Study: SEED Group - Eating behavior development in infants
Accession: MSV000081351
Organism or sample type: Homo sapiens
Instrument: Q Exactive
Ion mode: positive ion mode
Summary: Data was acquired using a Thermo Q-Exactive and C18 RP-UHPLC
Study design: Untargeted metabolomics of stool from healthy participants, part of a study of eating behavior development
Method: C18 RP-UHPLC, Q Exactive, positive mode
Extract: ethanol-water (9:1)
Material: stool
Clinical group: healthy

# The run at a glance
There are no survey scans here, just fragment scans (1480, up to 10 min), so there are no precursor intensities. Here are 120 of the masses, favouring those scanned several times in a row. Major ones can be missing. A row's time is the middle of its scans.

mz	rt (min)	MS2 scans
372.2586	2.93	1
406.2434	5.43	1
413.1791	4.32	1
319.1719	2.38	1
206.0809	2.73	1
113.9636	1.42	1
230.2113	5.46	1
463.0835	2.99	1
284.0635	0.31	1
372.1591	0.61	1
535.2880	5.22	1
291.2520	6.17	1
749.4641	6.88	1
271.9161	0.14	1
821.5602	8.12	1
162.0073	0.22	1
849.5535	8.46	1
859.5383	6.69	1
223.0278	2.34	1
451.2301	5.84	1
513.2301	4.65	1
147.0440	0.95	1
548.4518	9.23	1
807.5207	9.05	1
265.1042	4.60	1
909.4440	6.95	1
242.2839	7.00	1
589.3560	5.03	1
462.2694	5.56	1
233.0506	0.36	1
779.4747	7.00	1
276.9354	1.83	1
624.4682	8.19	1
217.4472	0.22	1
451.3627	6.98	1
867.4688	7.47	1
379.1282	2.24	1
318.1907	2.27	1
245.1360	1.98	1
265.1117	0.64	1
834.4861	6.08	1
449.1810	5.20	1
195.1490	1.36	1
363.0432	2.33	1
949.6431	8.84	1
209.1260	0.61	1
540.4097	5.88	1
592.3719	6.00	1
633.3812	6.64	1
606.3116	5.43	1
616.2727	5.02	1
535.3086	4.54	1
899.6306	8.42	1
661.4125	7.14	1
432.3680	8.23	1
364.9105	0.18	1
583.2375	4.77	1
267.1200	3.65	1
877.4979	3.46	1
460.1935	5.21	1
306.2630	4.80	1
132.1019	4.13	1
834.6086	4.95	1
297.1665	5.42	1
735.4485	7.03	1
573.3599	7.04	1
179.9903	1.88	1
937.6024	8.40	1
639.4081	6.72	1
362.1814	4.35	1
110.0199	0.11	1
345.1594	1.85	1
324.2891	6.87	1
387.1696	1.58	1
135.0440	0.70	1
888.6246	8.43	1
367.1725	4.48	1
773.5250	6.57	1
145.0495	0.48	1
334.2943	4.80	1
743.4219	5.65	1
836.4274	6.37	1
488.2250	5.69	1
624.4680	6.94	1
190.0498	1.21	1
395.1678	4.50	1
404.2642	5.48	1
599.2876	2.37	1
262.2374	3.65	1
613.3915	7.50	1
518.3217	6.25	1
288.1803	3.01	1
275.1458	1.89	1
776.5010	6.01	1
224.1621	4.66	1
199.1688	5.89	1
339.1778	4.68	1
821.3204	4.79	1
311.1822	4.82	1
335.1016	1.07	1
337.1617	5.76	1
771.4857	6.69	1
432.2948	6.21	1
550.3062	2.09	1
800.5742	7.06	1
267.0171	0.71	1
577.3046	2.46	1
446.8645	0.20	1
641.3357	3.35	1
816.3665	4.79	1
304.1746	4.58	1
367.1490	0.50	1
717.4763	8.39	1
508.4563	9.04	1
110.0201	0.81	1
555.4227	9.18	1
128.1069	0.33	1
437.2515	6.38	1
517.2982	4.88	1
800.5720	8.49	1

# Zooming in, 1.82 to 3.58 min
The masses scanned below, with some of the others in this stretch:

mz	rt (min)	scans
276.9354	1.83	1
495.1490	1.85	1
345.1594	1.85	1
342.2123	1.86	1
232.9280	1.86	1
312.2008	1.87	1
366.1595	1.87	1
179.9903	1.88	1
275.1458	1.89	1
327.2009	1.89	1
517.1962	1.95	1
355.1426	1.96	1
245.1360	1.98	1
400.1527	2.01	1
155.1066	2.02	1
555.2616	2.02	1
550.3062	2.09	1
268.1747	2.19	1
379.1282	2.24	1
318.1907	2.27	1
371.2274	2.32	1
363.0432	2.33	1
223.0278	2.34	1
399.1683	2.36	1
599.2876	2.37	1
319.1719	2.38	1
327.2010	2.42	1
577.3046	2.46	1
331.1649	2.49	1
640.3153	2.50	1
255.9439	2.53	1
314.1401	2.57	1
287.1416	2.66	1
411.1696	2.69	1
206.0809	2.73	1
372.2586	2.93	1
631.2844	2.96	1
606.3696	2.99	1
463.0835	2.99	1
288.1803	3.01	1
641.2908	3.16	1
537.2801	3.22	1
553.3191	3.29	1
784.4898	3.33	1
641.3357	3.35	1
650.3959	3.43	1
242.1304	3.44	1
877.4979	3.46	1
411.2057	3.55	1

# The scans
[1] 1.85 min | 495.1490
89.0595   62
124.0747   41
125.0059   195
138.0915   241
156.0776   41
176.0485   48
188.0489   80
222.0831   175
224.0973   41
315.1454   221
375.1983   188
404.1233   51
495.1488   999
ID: Tentative composition C21H28NaO12+. This scan alone may not settle the call.

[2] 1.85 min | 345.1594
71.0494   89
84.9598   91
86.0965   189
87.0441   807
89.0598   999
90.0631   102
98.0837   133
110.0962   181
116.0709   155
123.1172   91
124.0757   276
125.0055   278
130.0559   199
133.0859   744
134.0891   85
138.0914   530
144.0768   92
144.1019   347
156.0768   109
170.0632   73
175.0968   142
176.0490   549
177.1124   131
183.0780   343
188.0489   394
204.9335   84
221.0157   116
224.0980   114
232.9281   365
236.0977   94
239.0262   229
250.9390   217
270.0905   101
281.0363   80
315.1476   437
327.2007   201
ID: Tentative composition C14H25N4O4S+. Another ion of the same compound would help confirm this. Confidence 0.53.

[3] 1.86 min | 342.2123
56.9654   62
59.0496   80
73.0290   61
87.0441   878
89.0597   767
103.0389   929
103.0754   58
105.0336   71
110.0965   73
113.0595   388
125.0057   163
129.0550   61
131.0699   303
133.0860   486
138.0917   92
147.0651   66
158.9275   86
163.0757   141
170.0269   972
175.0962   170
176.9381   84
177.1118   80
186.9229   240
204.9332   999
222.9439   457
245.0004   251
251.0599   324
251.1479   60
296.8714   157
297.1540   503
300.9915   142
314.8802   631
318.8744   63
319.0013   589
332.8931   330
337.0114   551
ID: Neutral losses: C2H7N to 297.1540. Assigned ions: 103.0389 C4H7O3+, 89.0597 C4H9O2+, 87.0441 C4H7O2+. Tentative composition C14H32NO8+. Much of the strong signal is not assigned to this ion.

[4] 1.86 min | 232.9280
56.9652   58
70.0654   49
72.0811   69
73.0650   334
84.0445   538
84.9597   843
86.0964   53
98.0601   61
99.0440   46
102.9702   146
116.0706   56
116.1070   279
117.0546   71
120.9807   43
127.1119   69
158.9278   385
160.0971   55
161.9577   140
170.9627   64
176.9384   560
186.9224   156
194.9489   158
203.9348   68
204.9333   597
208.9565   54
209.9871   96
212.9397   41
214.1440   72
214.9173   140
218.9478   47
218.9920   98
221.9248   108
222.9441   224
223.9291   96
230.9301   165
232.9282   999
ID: Neutral losses: H2O to 214.9173, CO to 204.9333, CH2O2 to 186.9224, C2H2O3 to 158.9278.

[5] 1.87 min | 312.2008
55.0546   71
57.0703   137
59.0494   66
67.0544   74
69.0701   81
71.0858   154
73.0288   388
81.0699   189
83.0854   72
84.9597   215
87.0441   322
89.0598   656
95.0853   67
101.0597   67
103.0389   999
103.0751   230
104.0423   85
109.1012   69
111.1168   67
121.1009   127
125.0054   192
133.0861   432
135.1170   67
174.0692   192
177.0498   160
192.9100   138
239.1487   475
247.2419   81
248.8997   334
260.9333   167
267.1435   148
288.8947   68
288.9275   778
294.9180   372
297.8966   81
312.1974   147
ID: Neutral losses: C2H7N to 267.1435. Ion C13H30NO7+, likely [M+NH4]+ of C13H26O7; structure open. This scan alone may not settle the call. Confidence 0.88.
Candidates for C13H26O7 [M+NH4]+, with the chance of each:
  CC(=O)COCCOCCOCCOCCOCCO (19%)
  none of these (81%)

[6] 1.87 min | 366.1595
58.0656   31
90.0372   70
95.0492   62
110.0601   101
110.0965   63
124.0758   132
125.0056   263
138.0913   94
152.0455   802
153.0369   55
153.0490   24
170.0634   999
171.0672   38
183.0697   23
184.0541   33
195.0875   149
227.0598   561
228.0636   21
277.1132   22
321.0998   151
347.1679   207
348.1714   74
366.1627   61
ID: By mass alone: 152.0455 C6H6N3O2+, 138.0913 C8H12NO+, 124.0758 C7H10NO+, 110.0965 C7H12N+, 110.0601 C6H8NO+. Candidate ion formulas, none certain: C16H24N5O3S+, score 0.13.

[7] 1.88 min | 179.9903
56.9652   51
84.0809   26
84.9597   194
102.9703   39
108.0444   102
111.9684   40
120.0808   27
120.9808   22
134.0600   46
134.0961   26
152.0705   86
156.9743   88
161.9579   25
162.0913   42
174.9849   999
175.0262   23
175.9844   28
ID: Unknown.

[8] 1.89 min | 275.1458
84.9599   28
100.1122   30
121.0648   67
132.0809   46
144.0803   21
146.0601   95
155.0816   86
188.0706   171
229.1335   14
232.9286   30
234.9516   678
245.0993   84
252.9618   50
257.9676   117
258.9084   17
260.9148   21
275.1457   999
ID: Reads as inorganic or metal-containing ion. Confidence 0.80.

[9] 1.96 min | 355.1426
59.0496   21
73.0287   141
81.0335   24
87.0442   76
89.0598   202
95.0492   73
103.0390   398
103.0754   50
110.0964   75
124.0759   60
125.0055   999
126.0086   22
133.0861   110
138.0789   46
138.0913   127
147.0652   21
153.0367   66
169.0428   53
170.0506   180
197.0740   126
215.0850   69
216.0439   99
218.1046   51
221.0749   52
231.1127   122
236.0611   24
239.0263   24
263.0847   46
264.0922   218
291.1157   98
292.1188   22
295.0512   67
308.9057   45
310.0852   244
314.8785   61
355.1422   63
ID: Neutral losses: C2H7N to 310.0852. By mass alone: 138.0913 C8H12NO+, 103.0390 C4H7O3+, 89.0598 C4H9O2+, 87.0442 C4H7O2+, 73.0287 C3H5O2+. Possible markers: 89.0598 (polyethylene glycol unit).

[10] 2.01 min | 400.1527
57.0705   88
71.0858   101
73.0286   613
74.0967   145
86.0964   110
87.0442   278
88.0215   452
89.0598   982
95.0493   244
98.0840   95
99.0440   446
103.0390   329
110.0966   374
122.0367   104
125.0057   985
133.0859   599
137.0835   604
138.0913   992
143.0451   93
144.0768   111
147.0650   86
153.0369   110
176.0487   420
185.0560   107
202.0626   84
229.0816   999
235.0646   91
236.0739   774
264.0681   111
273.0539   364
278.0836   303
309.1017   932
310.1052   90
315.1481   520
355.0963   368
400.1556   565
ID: By mass alone: 138.0913 C8H12NO+, 110.0966 C7H12N+, 99.0440 C5H7O2+, 89.0598 C4H9O2+, 73.0286 C3H5O2+. Possible markers: 89.0598 (polyethylene glycol unit). Candidate ion formulas, none certain: C17H26N3O6S+, score 0.09.

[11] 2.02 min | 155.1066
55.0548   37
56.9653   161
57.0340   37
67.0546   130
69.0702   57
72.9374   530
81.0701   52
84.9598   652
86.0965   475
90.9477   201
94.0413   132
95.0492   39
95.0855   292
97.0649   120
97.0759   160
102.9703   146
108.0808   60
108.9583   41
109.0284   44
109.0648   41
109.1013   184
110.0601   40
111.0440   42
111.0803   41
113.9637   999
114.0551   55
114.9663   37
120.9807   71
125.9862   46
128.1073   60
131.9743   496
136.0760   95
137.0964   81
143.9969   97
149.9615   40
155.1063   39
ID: Neutral losses: CH2O2 to 109.1013, C2H4O2 to 95.0855. By mass alone: 109.1013 C8H13+, 97.0759 C5H9N2+, 95.0855 C7H11+, 86.0965 C5H12N+, 67.0546 C5H7+. Possible markers: 86.0965 (leucine or isoleucine immonium).

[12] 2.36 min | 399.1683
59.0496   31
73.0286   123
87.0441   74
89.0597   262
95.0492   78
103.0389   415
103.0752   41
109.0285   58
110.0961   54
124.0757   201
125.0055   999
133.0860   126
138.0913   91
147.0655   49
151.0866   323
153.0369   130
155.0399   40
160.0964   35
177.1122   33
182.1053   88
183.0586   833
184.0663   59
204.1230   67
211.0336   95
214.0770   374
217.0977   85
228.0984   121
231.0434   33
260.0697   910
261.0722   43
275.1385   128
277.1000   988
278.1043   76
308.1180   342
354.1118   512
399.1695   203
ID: Neutral losses: C2H7N to 354.1118. By mass alone: 151.0866 C8H11N2O+, 124.0757 C7H10NO+, 103.0389 C4H7O3+, 89.0597 C4H9O2+, 73.0286 C3H5O2+. Possible markers: 89.0597 (polyethylene glycol unit).

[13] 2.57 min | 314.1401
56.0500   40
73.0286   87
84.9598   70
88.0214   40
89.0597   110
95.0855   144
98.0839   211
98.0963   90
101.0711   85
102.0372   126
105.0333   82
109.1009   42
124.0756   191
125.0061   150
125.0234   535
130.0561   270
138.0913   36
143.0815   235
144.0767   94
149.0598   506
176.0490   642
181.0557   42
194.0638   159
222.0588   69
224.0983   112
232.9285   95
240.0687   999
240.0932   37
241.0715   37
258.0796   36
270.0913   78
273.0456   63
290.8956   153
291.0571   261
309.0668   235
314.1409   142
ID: By mass alone: 125.0234 C6H5O3+, 124.0756 C7H10NO+, 98.0963 C6H12N+, 95.0855 C7H11+, 89.0597 C4H9O2+.

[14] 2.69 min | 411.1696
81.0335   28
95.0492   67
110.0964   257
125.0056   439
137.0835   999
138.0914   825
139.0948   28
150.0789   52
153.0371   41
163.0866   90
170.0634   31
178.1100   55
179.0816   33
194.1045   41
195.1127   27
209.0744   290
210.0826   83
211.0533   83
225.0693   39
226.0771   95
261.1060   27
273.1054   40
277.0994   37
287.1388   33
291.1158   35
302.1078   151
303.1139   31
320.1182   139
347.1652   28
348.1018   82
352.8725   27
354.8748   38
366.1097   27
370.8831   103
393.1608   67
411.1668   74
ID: By mass alone: 138.0914 C8H12NO+, 110.0964 C7H12N+, 95.0492 C6H7O+. Candidate ion formulas, none certain: C18H27N4O5S+, score 0.40.

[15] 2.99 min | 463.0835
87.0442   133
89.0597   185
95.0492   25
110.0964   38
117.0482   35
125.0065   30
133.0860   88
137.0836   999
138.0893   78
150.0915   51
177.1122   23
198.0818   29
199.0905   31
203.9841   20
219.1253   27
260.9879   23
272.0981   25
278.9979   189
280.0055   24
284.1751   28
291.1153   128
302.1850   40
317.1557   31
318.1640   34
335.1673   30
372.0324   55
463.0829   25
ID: By mass alone: 150.0915 C9H12NO+, 89.0597 C4H9O2+, 87.0442 C4H7O2+. Possible markers: 89.0597 (polyethylene glycol unit).

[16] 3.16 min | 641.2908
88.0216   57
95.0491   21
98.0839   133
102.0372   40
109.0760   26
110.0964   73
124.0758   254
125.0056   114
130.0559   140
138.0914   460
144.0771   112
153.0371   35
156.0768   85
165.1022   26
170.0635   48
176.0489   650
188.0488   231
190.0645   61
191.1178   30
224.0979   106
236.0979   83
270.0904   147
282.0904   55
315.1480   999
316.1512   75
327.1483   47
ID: By mass alone: 156.0768 C6H10N3O2+, 144.0771 C5H10N3O2+, 138.0914 C8H12NO+, 124.0758 C7H10NO+, 110.0964 C7H12N+.

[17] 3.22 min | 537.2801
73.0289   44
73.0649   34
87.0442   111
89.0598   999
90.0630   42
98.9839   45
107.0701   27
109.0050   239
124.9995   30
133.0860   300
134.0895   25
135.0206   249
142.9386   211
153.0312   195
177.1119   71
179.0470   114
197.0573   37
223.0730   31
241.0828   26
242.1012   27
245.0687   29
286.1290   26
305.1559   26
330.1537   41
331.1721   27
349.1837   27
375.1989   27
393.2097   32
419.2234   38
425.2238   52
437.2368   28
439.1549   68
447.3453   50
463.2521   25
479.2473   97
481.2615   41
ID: By mass alone: 89.0598 C4H9O2+, 87.0442 C4H7O2+. Possible markers: 89.0598 (polyethylene glycol unit).

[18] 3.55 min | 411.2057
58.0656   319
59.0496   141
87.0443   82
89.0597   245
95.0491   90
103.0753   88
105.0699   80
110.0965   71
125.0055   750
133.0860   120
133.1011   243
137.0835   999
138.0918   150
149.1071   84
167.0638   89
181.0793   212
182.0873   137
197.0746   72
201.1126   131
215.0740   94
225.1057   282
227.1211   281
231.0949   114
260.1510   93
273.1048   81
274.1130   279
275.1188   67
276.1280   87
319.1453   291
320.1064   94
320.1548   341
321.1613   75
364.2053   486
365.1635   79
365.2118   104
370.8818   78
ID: By mass alone: 138.0918 C8H12NO+, 95.0491 C6H7O+, 89.0597 C4H9O2+, 59.0496 C3H7O+, 58.0656 C3H8N+. Possible markers: 89.0597 (polyethylene glycol unit). Candidate ion formulas, none certain: C19H31N4O4S+, score 0.21.

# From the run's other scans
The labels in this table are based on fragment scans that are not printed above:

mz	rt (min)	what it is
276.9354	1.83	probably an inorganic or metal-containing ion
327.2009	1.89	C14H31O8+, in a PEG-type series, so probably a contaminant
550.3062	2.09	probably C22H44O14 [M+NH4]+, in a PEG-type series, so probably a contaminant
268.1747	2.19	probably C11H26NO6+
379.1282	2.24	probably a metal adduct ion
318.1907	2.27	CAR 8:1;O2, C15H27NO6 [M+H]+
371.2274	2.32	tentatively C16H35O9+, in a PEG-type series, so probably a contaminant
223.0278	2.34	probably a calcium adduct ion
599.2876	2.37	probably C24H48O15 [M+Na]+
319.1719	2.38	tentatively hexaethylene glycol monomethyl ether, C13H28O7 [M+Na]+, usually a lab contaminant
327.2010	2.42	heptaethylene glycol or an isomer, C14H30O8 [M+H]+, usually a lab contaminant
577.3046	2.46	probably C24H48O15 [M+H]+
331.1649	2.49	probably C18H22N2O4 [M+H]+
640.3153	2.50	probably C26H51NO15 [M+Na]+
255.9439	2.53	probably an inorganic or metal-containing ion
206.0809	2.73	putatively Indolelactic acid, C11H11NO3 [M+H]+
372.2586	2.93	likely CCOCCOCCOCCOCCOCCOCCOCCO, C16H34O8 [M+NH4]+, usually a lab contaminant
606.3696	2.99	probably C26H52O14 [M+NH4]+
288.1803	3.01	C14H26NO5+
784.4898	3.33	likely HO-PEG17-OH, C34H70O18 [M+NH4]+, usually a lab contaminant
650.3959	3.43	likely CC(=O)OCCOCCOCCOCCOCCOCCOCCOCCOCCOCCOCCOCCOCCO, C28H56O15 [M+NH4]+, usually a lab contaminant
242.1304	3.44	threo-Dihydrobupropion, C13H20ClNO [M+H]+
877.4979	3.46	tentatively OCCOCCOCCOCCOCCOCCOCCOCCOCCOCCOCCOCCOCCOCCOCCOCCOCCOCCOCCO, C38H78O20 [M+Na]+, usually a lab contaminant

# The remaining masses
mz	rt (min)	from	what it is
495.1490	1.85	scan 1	tentatively C21H28NaO12+
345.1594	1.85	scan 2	tentatively C14H25N4O4S+
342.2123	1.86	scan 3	tentatively C14H32NO8+ (the spectrum may be mixed)
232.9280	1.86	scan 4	unlabelled
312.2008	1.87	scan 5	probably C13H26O7 [M+NH4]+
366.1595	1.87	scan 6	unlabelled
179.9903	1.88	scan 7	unlabelled
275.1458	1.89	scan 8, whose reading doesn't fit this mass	unlabelled
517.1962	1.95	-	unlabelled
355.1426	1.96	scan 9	unlabelled
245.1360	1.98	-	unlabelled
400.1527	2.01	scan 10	unlabelled
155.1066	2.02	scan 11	unlabelled
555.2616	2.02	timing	probably [M+Na]+ of the molecule that gives 550.3062 (C22H44O14), in a PEG-type series, so probably a contaminant
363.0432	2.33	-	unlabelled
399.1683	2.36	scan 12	unlabelled
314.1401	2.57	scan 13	unlabelled
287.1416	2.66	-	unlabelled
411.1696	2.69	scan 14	unlabelled
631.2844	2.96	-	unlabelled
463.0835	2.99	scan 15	unlabelled
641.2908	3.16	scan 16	unlabelled
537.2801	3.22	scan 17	unlabelled
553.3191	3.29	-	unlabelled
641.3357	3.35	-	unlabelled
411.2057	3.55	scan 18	unlabelled

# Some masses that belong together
- At 2.09 min, 2 masses probably come from one molecule, C22H44O14, in a PEG-type series, so probably a contaminant: 550.3062 [M+NH4]+ and 555.2616 [M+Na]+.